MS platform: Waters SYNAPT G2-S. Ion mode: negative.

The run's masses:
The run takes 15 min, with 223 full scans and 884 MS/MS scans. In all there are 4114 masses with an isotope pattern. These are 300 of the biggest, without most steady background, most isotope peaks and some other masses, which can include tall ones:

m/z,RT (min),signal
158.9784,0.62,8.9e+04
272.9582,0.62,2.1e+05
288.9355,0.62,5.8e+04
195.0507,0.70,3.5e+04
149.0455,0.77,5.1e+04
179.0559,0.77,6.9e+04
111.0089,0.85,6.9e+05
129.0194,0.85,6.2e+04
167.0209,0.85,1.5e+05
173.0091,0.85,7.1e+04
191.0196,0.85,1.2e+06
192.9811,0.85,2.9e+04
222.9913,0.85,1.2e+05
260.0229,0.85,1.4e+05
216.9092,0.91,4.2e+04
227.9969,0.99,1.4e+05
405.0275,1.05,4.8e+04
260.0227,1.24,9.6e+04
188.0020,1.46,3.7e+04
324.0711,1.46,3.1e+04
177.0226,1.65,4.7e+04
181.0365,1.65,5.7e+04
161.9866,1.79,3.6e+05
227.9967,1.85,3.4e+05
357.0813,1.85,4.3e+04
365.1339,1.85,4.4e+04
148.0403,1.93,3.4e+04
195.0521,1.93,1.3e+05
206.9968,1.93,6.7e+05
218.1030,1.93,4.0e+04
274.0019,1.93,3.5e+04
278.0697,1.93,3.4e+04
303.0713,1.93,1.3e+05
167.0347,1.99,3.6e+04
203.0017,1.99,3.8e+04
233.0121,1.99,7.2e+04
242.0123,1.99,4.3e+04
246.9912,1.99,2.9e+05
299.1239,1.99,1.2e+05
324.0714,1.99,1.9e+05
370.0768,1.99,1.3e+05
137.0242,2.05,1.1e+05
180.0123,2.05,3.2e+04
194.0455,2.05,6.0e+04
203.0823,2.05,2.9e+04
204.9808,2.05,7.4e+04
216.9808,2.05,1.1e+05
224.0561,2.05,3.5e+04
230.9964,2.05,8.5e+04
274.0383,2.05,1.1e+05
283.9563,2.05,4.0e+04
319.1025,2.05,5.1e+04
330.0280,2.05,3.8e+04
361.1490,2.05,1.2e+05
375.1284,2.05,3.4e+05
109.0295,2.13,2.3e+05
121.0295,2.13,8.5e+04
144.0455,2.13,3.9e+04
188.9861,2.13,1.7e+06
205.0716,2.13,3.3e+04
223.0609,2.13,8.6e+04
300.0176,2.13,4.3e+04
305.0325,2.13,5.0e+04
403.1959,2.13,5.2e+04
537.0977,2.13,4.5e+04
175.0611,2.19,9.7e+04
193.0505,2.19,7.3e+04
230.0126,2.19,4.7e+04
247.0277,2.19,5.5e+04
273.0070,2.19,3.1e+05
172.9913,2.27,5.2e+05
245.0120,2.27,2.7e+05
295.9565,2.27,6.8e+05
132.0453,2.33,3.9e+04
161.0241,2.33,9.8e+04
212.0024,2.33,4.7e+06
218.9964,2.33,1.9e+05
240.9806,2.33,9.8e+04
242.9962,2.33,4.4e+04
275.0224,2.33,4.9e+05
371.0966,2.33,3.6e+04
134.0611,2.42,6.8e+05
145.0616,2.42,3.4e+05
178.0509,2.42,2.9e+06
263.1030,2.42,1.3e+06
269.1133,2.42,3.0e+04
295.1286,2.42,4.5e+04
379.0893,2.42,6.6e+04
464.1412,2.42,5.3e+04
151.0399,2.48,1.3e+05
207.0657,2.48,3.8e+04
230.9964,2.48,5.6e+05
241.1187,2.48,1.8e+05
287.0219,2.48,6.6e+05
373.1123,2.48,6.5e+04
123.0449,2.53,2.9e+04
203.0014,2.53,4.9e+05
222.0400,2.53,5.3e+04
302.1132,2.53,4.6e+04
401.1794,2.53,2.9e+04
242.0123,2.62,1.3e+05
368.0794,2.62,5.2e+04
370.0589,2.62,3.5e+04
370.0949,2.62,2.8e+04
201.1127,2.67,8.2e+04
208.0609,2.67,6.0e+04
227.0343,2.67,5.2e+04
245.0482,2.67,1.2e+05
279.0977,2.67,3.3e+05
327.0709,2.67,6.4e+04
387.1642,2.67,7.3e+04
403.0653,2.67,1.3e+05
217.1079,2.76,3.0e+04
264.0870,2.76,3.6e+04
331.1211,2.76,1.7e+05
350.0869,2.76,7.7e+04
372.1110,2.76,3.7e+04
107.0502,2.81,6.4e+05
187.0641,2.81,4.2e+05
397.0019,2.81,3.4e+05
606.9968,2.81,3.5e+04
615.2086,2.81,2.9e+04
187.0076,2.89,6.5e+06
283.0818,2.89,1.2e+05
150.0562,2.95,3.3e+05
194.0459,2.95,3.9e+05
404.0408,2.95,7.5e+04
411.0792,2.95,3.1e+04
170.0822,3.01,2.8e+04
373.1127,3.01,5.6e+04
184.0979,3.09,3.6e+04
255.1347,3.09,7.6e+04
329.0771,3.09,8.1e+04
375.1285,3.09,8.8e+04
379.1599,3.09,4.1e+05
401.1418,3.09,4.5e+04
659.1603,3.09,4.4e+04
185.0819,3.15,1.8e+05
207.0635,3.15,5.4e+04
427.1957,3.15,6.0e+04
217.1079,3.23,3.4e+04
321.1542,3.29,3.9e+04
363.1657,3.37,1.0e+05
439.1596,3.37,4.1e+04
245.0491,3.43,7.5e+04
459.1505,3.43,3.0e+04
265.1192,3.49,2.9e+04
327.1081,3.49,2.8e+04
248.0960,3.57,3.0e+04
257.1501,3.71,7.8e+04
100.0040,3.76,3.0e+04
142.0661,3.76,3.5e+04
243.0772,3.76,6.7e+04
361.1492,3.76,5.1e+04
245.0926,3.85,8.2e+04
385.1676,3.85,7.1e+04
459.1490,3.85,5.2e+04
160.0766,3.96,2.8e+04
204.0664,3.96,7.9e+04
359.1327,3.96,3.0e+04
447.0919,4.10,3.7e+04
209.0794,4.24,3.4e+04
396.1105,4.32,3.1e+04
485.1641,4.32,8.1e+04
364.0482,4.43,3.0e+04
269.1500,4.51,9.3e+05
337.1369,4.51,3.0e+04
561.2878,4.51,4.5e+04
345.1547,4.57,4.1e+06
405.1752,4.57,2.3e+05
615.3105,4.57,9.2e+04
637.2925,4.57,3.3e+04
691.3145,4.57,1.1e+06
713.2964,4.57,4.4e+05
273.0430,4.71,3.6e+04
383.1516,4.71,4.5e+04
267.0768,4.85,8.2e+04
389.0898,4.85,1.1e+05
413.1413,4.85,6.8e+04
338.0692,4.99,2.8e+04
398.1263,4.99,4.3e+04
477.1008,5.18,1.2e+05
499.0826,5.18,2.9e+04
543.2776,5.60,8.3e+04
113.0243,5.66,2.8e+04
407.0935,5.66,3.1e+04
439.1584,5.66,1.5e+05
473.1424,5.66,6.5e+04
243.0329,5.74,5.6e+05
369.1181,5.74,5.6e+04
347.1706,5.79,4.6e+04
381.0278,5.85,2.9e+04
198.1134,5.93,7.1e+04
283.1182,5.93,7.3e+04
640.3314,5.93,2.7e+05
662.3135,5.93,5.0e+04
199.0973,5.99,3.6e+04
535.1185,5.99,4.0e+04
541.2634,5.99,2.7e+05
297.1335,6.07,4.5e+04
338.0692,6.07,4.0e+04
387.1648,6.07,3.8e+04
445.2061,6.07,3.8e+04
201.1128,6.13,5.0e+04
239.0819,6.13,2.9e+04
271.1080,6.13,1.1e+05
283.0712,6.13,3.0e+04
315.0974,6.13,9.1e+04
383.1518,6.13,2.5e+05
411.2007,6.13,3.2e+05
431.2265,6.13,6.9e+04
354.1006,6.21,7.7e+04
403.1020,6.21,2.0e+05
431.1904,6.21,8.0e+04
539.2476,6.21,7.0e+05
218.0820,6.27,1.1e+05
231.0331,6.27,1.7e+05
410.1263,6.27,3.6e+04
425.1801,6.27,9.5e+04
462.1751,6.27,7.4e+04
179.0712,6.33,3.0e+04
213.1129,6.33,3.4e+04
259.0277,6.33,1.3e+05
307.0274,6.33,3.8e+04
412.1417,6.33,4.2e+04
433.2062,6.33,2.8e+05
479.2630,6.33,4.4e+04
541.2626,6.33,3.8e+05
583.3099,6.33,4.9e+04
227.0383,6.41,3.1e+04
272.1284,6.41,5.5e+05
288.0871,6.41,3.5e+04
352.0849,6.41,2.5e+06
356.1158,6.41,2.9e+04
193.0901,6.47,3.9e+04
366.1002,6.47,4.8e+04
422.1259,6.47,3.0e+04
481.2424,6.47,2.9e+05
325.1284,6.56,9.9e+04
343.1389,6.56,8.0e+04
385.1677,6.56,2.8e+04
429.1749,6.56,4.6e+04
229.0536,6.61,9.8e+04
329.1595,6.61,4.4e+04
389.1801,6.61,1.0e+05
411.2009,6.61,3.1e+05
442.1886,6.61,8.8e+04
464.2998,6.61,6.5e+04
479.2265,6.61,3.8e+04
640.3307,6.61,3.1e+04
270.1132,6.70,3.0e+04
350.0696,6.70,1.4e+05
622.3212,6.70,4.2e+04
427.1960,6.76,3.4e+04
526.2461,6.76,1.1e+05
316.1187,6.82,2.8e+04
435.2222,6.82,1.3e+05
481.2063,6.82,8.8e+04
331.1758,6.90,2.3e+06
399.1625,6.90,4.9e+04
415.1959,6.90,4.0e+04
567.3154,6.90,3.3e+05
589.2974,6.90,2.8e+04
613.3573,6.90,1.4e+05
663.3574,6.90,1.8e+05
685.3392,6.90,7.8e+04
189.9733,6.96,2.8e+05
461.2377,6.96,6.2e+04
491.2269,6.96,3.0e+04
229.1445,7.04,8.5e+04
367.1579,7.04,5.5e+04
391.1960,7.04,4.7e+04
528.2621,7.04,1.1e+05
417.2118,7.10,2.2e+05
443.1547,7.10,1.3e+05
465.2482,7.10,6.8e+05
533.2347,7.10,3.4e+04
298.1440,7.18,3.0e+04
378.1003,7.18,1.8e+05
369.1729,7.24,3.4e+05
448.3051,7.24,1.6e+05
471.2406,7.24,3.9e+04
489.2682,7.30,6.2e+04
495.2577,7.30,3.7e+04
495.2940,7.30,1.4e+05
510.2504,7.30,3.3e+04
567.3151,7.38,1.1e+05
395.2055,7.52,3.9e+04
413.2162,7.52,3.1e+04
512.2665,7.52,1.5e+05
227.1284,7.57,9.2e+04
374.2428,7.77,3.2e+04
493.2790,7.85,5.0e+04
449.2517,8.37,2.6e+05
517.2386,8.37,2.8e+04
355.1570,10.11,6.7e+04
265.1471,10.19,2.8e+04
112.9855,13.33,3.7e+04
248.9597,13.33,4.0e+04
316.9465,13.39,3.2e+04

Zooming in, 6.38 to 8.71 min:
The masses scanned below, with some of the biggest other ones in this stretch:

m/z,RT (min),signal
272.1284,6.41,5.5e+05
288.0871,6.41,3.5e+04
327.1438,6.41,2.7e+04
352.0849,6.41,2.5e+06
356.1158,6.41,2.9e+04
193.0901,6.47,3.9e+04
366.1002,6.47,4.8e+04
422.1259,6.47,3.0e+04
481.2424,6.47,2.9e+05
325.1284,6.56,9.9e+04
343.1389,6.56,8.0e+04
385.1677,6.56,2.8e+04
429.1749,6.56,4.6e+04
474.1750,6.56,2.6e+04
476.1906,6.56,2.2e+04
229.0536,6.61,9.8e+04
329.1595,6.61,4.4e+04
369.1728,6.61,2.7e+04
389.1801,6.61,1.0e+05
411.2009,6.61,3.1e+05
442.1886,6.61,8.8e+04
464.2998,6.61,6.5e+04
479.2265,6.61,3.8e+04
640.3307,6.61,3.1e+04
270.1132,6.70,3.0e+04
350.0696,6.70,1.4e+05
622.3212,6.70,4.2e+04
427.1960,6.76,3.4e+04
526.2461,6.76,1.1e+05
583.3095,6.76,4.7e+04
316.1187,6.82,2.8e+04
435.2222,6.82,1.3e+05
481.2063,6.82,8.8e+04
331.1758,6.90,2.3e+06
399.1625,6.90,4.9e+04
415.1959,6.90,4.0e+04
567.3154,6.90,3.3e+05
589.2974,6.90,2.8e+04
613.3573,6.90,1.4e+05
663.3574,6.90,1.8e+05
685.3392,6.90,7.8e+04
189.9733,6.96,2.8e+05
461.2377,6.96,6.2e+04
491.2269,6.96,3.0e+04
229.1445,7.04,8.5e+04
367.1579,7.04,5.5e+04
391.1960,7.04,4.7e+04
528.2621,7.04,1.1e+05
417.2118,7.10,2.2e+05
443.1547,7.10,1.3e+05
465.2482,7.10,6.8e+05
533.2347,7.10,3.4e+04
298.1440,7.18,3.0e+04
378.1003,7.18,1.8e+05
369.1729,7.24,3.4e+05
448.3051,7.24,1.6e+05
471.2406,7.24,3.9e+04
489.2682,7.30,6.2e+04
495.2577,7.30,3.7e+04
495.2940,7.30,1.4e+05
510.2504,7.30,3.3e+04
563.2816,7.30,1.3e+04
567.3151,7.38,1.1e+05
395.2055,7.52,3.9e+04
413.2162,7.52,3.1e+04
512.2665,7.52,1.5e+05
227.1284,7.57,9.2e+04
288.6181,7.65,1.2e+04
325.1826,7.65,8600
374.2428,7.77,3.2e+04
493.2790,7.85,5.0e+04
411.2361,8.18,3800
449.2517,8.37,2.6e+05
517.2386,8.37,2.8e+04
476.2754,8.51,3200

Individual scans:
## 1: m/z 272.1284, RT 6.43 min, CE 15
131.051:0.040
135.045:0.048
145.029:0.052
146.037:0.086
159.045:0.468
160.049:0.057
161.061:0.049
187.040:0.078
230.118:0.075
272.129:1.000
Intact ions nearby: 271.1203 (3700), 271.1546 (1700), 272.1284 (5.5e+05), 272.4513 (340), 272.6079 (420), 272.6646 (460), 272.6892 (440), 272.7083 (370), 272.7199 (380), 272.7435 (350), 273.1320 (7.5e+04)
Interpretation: Ion formula C16H18NO3-; adduct and structure open. Confidence 1.00.
Peak assignments: m/z 272.129 precursor | m/z 230.118 C14H16NO2- loss of C2H2O | m/z 187.040 C11H7O3- loss of C5H11N | m/z 161.061 C10H9O2- loss of C6H9NO | m/z 159.045 C10H7O2- loss of C6H11NO | m/z 145.029 C9H5O2- loss of C7H13NO | m/z 135.045 C8H7O2- loss of C8H11NO | m/z 131.051 C9H7O- loss of C7H11NO2

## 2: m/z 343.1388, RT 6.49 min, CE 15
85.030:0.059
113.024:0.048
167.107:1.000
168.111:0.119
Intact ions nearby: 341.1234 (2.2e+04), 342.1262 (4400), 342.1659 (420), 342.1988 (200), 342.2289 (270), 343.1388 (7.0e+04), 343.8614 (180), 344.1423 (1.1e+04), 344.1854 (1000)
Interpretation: Likely formula C16H24O8 ([M-H]-, ion C16H23O8-). This scan alone may not settle the call. Confidence 0.93.
Peak assignments: m/z 167.107 C10H15O2- loss of C6H8O6 | m/z 113.024 C5H5O3- | m/z 85.030 C4H5O2-

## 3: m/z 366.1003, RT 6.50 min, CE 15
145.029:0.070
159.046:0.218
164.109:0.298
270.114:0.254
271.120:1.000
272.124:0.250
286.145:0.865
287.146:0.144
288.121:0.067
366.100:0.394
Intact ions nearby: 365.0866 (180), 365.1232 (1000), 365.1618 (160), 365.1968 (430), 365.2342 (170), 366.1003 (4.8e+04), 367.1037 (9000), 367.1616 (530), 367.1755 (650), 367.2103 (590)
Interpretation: Likely formula C17H21NO6S ([M-H]-, ion C17H20NO6S-). Confidence 0.95.
Chance of each structure for C17H21NO6S [M-H]-: 0.12 COc1cc(C=CC=CC(=O)N2CCCCC2)ccc1OS(=O)(=O)O (in silico) | 0.03 COc1ccc(C=CC=CC(=O)N2CCCCC2)cc1OS(=O)(=O)O (in silico) | 0.85 none of these
Peak assignments: m/z 366.100 precursor | m/z 286.145 C17H20NO3- loss of SO3 | m/z 270.114 C16H16NO3- loss of CH4O3S | m/z 164.109 C10H14NO- | m/z 159.046 C10H7O2- | m/z 145.029 C9H5O2-

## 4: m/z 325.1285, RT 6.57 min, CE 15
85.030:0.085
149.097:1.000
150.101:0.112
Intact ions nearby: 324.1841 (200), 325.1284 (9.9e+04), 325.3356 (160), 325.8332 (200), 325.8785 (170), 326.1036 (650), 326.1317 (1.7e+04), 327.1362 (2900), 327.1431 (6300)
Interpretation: Likely formula C16H22O7 ([M-H]-, ion C16H21O7-). Confidence 0.87.
Peak assignments: m/z 149.097 C10H13O- loss of C6H8O6 | m/z 85.030 C4H5O2-

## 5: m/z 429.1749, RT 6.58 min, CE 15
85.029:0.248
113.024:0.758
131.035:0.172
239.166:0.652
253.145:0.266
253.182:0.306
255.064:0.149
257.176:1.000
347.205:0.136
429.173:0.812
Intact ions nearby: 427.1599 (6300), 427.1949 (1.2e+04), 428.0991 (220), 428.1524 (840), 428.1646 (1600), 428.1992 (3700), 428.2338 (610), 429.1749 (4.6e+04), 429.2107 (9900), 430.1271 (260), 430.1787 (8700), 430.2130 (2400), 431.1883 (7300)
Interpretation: Losses from the precursor: C6H8O6 to 253.145.

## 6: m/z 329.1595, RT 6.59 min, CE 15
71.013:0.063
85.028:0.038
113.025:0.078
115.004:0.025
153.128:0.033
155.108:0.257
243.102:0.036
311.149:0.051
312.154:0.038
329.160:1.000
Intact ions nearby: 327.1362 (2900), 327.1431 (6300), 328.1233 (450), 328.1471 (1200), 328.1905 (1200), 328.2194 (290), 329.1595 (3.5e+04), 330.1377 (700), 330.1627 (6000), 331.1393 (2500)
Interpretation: Best ion formula, uncertain: C16H25O7-. Confidence 0.84.
Chance of each structure for C16H26O7 [M-H]-: 0.14 CC1(C)C2CCC1(C)C(OC1OC(C(=O)O)C(O)C(O)C1O)C2 | 0.86 none of these
Peak assignments: m/z 329.160 precursor | m/z 311.149 C16H23O6- loss of H2O | m/z 243.102 C15H15O3- | m/z 155.108 C9H15O2- loss of C7H10O5 | m/z 153.128 C10H17O- loss of C6H8O6 | m/z 115.004 C4H3O4- | m/z 113.025 C5H5O3- | m/z 85.028 C4H5O2- | m/z 71.013 C3H3O2-

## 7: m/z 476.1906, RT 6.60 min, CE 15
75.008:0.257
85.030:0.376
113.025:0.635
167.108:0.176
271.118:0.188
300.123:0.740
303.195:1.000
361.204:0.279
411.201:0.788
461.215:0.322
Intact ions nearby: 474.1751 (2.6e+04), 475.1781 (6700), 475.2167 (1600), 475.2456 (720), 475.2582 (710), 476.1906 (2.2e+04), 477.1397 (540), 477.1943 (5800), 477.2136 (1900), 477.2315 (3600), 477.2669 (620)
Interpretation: Formula candidates: C28H30NO4S- 0.16.

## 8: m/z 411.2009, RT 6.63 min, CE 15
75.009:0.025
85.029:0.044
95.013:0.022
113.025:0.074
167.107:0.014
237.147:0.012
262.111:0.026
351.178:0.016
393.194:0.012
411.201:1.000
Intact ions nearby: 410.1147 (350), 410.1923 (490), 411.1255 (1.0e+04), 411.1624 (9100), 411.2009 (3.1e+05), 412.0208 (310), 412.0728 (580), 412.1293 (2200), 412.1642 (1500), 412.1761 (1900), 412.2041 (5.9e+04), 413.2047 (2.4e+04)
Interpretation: Best ion formula, uncertain: C21H31O8-. Confidence 0.86.
Peak assignments: m/z 411.201 precursor | m/z 393.194 C21H29O7- loss of H2O | m/z 167.107 C10H15O2- | m/z 113.025 C5H5O3- | m/z 95.013 C5H3O2- | m/z 85.029 C4H5O2- | m/z 75.009 C2H3O3-

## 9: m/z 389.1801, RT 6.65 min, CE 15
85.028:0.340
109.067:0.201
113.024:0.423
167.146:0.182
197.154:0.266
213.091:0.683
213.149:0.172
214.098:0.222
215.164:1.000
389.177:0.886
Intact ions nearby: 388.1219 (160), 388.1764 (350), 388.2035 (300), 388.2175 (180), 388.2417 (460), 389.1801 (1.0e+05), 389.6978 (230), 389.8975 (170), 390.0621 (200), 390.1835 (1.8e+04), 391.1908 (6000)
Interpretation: Losses from the precursor: C6H8O6 to 213.149.

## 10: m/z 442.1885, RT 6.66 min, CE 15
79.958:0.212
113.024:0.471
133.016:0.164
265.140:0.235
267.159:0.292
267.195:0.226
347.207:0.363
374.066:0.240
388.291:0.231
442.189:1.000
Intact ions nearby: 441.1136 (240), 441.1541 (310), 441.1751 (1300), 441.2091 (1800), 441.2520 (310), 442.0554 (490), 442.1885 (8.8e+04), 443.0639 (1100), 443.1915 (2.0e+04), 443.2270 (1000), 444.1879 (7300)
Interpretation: Unassigned.

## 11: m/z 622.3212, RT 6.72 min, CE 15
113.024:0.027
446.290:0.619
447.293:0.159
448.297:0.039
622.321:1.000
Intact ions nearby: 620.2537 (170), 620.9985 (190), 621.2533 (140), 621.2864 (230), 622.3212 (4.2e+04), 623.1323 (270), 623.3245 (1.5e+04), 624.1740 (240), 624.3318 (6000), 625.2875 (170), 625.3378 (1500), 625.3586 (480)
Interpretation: Losses from the precursor: C6H8O6 to 446.290. Formula candidates: C32H48NO11- 0.36.

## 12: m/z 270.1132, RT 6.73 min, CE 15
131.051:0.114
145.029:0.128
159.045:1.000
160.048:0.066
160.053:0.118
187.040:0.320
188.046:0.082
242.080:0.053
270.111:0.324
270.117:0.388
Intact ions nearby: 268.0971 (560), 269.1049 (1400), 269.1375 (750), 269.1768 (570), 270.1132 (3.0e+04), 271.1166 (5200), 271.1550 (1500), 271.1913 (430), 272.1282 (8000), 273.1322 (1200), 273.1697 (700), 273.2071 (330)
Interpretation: Best ion formula, uncertain: C16H16NO3-. Confidence 0.84.
Peak assignments: m/z 270.117 precursor | m/z 270.111 precursor | m/z 187.040 C11H7O3- loss of C5H9N | m/z 159.045 C10H7O2- loss of C6H9NO | m/z 145.029 C9H5O2- loss of C7H11NO | m/z 131.051 C9H7O- loss of C7H9NO2

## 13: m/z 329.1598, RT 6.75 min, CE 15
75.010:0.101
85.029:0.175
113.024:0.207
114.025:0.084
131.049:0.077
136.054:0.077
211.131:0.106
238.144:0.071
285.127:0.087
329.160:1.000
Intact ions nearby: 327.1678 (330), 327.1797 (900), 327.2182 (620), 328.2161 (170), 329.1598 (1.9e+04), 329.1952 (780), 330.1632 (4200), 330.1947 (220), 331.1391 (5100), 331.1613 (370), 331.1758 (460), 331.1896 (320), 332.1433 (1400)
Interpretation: Best ion formula, uncertain: C16H25O7-. This scan alone may not settle the call.

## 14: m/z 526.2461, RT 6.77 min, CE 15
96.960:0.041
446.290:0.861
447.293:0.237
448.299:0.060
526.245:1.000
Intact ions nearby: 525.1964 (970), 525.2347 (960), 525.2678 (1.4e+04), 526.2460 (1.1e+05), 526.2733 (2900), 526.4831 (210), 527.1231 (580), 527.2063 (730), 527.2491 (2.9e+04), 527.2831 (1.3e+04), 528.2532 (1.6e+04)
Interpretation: Best ion formula, uncertain: C26H40NO8S-. Confidence 0.54.
Peak assignments: m/z 526.245 precursor | m/z 446.290 C26H40NO5- loss of SO3 | m/z 96.960 HO4S-

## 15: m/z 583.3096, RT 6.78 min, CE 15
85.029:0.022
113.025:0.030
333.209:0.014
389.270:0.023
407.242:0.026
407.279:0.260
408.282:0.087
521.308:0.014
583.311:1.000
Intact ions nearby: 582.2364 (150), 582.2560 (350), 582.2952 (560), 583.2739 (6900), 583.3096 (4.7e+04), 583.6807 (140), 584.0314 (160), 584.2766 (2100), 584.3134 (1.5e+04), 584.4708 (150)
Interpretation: Likely formula C30H48O11 ([M-H]-, ion C30H47O11-). Confidence 0.90. Class: Steroids and steroid derivatives.
Chance of each structure for C30H48O11 [M-H]-: 0.15 hyocholoyl-24-O-(beta-glucuronate), CC(CCC(=O)OC1OC(C(=O)O)C(O)C(O)C1O)C1CCC2C3C(O)C(O)C4CC(O)CCC4(C)C3CCC12C | 0.09 choloyl-24-O-(beta-glucuronate), CC(CCC(=O)OC1OC(C(=O)O)C(O)C(O)C1O)C1CCC2C3C(O)CC4CC(O)CCC4(C)C3CC(O)C12C | 0.76 none of these
Peak assignments: m/z 583.311 precursor | m/z 521.308 C29H45O8- loss of CH2O3 | m/z 407.279 C24H39O5- loss of C6H8O6 | m/z 407.242 C23H35O6- loss of C7H12O5 | m/z 389.270 C24H37O4- loss of C6H10O7 | m/z 333.209 C20H29O4- | m/z 113.025 C5H5O3- | m/z 85.029 C4H5O2-

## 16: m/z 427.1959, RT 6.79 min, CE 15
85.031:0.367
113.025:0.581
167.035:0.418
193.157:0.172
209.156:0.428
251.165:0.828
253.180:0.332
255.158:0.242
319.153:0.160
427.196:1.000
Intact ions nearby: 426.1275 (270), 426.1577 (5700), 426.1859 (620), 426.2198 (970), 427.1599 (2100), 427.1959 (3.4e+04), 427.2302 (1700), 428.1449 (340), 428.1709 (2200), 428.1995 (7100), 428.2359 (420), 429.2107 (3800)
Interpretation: Best ion formula, uncertain: C21H31O9-. Confidence 0.58.
Peak assignments: m/z 427.196 precursor | m/z 319.153 C18H23O5- loss of C3H8O4 | m/z 253.180 C15H25O3- loss of C6H6O6 | m/z 251.165 C15H23O3- loss of C6H8O6 | m/z 209.156 C13H21O2- | m/z 167.035 C8H7O4- | m/z 113.025 C5H5O3- | m/z 85.031 C4H5O2-

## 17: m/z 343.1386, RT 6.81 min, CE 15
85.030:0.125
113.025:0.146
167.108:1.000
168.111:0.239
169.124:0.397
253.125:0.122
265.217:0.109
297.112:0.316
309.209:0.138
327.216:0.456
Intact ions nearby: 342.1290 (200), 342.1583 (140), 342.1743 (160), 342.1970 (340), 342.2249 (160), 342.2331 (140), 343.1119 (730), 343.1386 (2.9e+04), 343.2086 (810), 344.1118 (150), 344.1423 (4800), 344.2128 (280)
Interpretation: Best ion formula, uncertain: C16H23O8-. Confidence 0.81.
Peak assignments: m/z 169.124 C10H17O2- loss of C6H6O6 | m/z 167.108 C10H15O2- loss of C6H8O6 | m/z 113.025 C5H5O3- | m/z 85.030 C4H5O2-

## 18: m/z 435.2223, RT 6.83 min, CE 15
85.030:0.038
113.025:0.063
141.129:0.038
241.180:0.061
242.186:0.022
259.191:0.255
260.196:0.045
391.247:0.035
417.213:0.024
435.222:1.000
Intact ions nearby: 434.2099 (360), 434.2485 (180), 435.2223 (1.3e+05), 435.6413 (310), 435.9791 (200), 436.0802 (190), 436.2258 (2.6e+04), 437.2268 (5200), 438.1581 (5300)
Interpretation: Best ion formula, uncertain: C20H35O10-. Another ion of the same compound would help confirm this. Confidence 0.62.
Peak assignments: m/z 435.222 precursor | m/z 417.213 C20H33O9- loss of H2O | m/z 259.191 C14H27O4- loss of C6H8O6 | m/z 241.180 C14H25O3- loss of C6H10O7 | m/z 141.129 C9H17O- | m/z 113.025 C5H5O3- | m/z 85.030 C4H5O2-

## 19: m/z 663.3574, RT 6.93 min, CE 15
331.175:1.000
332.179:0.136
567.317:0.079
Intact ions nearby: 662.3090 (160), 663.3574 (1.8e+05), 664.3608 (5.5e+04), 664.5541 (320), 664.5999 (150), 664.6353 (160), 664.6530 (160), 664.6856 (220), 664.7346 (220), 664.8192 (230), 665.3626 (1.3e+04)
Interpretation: Ion formula C32H55O14-; adduct and structure open. Another ion of the same compound would help confirm this. Confidence 0.95.
Peak assignments: m/z 567.317 C30H47O10- | m/z 331.175 C16H27O7-

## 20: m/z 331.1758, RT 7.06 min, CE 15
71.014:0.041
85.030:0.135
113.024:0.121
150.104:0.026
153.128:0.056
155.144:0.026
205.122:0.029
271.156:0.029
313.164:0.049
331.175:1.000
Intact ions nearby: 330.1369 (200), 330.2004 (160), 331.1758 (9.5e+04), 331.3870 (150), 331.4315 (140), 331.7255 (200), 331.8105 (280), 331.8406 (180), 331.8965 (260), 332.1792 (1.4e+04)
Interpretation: Best ion formula, uncertain: C16H27O7-. Confidence 0.81.
Peak assignments: m/z 331.175 precursor | m/z 313.164 C16H25O6- loss of H2O | m/z 271.156 C14H23O5- loss of C2H4O2 | m/z 205.122 C13H17O2- | m/z 155.144 C10H19O- loss of C6H8O6 | m/z 153.128 C10H17O- loss of C6H10O6 | m/z 113.024 C5H5O3- | m/z 85.030 C4H5O2- | m/z 71.014 C3H3O2-

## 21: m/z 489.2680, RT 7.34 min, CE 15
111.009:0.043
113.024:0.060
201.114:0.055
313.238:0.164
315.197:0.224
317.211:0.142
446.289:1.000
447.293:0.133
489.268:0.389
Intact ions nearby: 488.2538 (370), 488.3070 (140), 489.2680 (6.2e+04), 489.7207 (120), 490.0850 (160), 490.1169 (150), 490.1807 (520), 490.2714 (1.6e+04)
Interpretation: Ion formula C24H41O10-; adduct and structure open. This scan alone may not settle the call. Some main peaks are unassigned, so the spectrum may be mixed.

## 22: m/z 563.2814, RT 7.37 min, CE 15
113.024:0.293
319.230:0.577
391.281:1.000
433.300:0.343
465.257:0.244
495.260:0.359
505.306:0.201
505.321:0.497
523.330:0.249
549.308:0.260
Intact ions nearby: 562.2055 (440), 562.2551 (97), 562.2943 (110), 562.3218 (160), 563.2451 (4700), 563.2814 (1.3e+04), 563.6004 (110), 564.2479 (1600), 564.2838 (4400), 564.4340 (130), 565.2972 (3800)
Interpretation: Unknown.

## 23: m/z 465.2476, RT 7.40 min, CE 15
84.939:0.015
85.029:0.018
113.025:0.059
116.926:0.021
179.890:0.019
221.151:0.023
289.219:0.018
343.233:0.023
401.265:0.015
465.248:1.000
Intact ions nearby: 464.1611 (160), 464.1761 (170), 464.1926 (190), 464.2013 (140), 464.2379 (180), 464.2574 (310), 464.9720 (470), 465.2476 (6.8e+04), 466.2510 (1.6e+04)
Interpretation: Best ion formula, uncertain: C25H37O8-. This scan alone may not settle the call.

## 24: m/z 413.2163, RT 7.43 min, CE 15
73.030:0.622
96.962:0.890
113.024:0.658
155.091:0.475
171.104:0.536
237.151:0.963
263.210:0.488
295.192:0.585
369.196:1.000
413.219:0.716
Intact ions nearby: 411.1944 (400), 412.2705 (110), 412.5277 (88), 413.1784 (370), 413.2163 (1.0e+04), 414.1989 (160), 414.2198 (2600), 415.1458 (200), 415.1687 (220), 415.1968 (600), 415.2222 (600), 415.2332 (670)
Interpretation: Best ion formula, uncertain: C21H33O8-. Another ion of the same compound would help confirm this.

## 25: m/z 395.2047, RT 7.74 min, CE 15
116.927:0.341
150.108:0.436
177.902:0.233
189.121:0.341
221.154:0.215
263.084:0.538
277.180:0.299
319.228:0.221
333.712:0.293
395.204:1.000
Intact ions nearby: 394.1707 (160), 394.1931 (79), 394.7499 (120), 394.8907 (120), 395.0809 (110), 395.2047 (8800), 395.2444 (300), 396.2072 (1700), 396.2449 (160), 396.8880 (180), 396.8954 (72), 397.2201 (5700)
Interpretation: Best ion formula, uncertain: C21H31O7-. This scan alone may not settle the call. Some main peaks are unassigned, so the spectrum may be mixed.

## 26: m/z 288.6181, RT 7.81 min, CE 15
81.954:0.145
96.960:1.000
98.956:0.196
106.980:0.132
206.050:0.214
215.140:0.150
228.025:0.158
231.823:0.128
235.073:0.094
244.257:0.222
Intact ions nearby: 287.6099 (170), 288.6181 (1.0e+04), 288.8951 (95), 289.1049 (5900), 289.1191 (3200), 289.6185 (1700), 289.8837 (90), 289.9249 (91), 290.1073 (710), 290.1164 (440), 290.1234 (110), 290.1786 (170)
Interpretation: Likely multiply charged ion. Another ion of the same compound would help confirm this. Confidence 0.90. The spectrum may be mixed.

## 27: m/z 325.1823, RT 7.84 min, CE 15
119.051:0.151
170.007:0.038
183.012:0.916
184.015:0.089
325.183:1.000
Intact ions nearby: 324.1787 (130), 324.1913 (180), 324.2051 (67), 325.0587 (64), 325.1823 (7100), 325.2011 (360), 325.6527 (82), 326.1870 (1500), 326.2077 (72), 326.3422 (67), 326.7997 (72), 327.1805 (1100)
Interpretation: Formula candidates: C18H29O3S- 0.14.

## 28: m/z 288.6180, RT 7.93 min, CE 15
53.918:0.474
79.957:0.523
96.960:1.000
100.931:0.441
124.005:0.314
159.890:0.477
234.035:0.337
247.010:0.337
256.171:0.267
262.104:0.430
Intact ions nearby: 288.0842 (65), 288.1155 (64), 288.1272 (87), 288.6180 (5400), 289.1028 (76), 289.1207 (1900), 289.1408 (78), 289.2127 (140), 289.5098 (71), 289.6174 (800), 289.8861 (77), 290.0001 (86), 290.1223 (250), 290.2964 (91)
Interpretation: Likely inorganic or metal-containing ion. This scan alone may not settle the call. Confidence 0.78.

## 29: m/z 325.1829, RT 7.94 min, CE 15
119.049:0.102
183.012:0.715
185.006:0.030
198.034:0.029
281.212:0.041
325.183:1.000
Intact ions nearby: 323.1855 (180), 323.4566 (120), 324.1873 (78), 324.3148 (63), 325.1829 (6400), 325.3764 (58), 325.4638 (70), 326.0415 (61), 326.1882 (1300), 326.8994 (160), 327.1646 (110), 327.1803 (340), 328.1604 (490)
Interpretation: Likely iron adduct ion: FeC12H33N2O4-. Confidence 0.54.

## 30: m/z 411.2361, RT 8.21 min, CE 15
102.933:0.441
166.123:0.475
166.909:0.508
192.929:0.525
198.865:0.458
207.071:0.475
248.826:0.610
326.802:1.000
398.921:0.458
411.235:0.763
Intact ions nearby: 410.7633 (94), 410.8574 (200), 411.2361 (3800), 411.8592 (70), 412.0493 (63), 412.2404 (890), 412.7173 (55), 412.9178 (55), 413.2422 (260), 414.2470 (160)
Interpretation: Best ion formula, uncertain: C20H36NaO7-. Another ion of the same compound would help confirm this. Some main peaks are unassigned, so the spectrum may be mixed.

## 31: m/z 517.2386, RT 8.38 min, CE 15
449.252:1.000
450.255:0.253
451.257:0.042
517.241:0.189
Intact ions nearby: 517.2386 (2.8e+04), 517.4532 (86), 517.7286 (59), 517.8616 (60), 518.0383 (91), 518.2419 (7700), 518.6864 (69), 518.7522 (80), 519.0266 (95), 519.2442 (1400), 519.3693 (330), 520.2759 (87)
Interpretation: Formula candidates: C27H37N2O6S- 0.08.

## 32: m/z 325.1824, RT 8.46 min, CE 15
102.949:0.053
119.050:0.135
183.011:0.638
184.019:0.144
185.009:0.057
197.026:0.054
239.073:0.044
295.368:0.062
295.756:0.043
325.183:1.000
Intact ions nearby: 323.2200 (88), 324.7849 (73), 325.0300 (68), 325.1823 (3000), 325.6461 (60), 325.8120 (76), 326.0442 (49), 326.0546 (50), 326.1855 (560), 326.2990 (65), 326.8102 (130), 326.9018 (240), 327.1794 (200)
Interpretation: Likely formula C18H30O3S ([M-H]-, ion C18H29O3S-). Confidence 0.87. Class: Benzene and substituted derivatives.
Peak assignments: m/z 325.183 precursor | m/z 239.073 C12H15O3S- loss of C6H14 | m/z 183.011 C8H7O3S- loss of C10H22 | m/z 119.050 C8H7O-

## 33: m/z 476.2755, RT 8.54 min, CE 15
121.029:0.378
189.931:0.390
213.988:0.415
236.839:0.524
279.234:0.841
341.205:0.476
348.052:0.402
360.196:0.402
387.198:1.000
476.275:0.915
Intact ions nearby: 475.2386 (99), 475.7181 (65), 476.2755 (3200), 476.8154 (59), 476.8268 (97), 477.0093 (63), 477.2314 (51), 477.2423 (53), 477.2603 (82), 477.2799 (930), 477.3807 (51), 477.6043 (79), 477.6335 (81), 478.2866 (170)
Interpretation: [M-H]- of LPE 18:2, C23H44NO7P (rule-based lipid annotation).
Peak assignments: m/z 476.275 precursor | m/z 360.196 C17H31NO5P- loss of C6H12O2 | m/z 279.234 C18H31O2- loss of C5H12NO5P | m/z 121.029 C7H5O2-

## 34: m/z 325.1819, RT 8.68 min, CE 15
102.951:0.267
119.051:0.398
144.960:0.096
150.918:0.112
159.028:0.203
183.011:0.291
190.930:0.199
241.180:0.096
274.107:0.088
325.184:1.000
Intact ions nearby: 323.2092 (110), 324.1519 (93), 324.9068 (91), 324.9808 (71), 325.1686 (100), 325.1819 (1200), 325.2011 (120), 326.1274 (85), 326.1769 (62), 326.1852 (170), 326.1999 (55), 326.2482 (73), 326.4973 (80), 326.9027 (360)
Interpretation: Ion formula C18H29O3S-; adduct and structure open. This scan alone may not settle the call.

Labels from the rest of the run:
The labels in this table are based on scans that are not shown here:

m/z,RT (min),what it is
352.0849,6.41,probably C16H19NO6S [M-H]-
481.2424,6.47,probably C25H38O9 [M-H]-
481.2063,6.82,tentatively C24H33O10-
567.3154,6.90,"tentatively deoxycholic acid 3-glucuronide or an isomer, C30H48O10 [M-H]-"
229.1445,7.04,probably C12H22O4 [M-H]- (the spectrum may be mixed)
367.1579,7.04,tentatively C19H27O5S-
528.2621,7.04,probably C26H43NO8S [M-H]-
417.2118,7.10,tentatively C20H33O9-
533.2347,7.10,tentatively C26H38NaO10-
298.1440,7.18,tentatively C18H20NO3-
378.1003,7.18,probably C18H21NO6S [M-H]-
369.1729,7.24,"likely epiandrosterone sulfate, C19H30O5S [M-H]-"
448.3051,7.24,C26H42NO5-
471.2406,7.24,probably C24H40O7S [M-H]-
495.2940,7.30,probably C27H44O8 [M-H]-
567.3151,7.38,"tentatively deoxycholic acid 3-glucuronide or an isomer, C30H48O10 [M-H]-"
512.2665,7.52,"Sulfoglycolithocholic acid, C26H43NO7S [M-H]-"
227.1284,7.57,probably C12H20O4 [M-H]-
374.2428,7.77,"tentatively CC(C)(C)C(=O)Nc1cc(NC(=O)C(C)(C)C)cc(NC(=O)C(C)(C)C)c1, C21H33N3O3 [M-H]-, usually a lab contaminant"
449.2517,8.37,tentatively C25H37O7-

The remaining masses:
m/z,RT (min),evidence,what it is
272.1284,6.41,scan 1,C16H18NO3-
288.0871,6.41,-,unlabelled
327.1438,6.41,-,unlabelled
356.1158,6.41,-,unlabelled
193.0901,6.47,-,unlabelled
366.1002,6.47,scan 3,probably C17H21NO6S [M-H]-
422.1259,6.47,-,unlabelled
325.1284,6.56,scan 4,probably C16H22O7 [M-H]-
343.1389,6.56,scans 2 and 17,probably C16H24O8 [M-H]-
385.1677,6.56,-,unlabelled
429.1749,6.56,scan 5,unlabelled
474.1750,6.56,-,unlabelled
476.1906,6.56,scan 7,unlabelled
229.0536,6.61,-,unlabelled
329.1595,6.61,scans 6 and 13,tentatively C16H25O7-
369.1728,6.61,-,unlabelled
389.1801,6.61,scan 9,unlabelled
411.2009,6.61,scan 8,tentatively C21H31O8-
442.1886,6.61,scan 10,unlabelled
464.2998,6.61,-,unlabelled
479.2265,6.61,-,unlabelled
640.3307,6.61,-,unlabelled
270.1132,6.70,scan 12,tentatively C16H16NO3-
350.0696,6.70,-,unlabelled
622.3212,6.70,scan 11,unlabelled
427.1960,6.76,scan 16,tentatively C21H31O9-
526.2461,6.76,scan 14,tentatively C26H40NO8S-
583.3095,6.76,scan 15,probably C30H48O11 [M-H]-
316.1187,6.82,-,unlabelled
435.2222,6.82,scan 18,tentatively C20H35O10-
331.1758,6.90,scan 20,"tentatively C16H27O7-, which with 399.1625, 663.3574 and 685.3392 fits [M-H]- of C16H28O7"
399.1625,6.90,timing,probably [M-H+HCOONa]- of the molecule that gives 331.1758 (tentatively C16H28O7)
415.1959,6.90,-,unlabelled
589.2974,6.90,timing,probably [M+Na-2H]- of the molecule that gives 567.3154 (tentatively deoxycholic acid 3-glucuronide or an isomer)
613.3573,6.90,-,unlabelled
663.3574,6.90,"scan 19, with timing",probably [2M-H]- of the molecule that gives 331.1758 (tentatively C16H28O7)
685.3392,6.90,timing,probably [2M+Na-2H]- of the molecule that gives 331.1758 (tentatively C16H28O7)
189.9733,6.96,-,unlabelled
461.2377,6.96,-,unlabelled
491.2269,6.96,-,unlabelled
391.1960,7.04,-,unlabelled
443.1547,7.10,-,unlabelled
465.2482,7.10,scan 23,tentatively C25H37O8-
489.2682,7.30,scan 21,probably C24H41O10- (the spectrum may be mixed)
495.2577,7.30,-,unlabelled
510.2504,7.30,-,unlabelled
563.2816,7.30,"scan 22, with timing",probably [M-H+HCOONa]- of the molecule that gives 495.2940 (C27H44O8)
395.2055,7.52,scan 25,tentatively C21H31O7- (the spectrum may be mixed)
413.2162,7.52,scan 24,tentatively C21H33O8-
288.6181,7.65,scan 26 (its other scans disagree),probably a multiply charged ion
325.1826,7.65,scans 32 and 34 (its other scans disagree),probably C18H30O3S [M-H]-
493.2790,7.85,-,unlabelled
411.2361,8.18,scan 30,tentatively C20H36NaO7- (the spectrum may be mixed)
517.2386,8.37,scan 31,unlabelled
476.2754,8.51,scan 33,"LPE 18:2, C23H44NO7P [M-H]-"

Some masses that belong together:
- At 6.90 min, 2 masses probably come from one molecule, tentatively deoxycholic acid 3-glucuronide or an isomer (C30H48O10): 567.3154 [M-H]- and 589.2974 [M+Na-2H]-.
- At 6.90 min, 4 masses probably come from one molecule, C16H28O7: 331.1758 [M-H]-, 399.1625 [M-H+HCOONa]-, 663.3574 [2M-H]- and 685.3392 [2M+Na-2H]-.
- At 7.30 min, 2 masses probably come from one molecule, C27H44O8: 495.2940 [M-H]- and 563.2816 [M-H+HCOONa]-.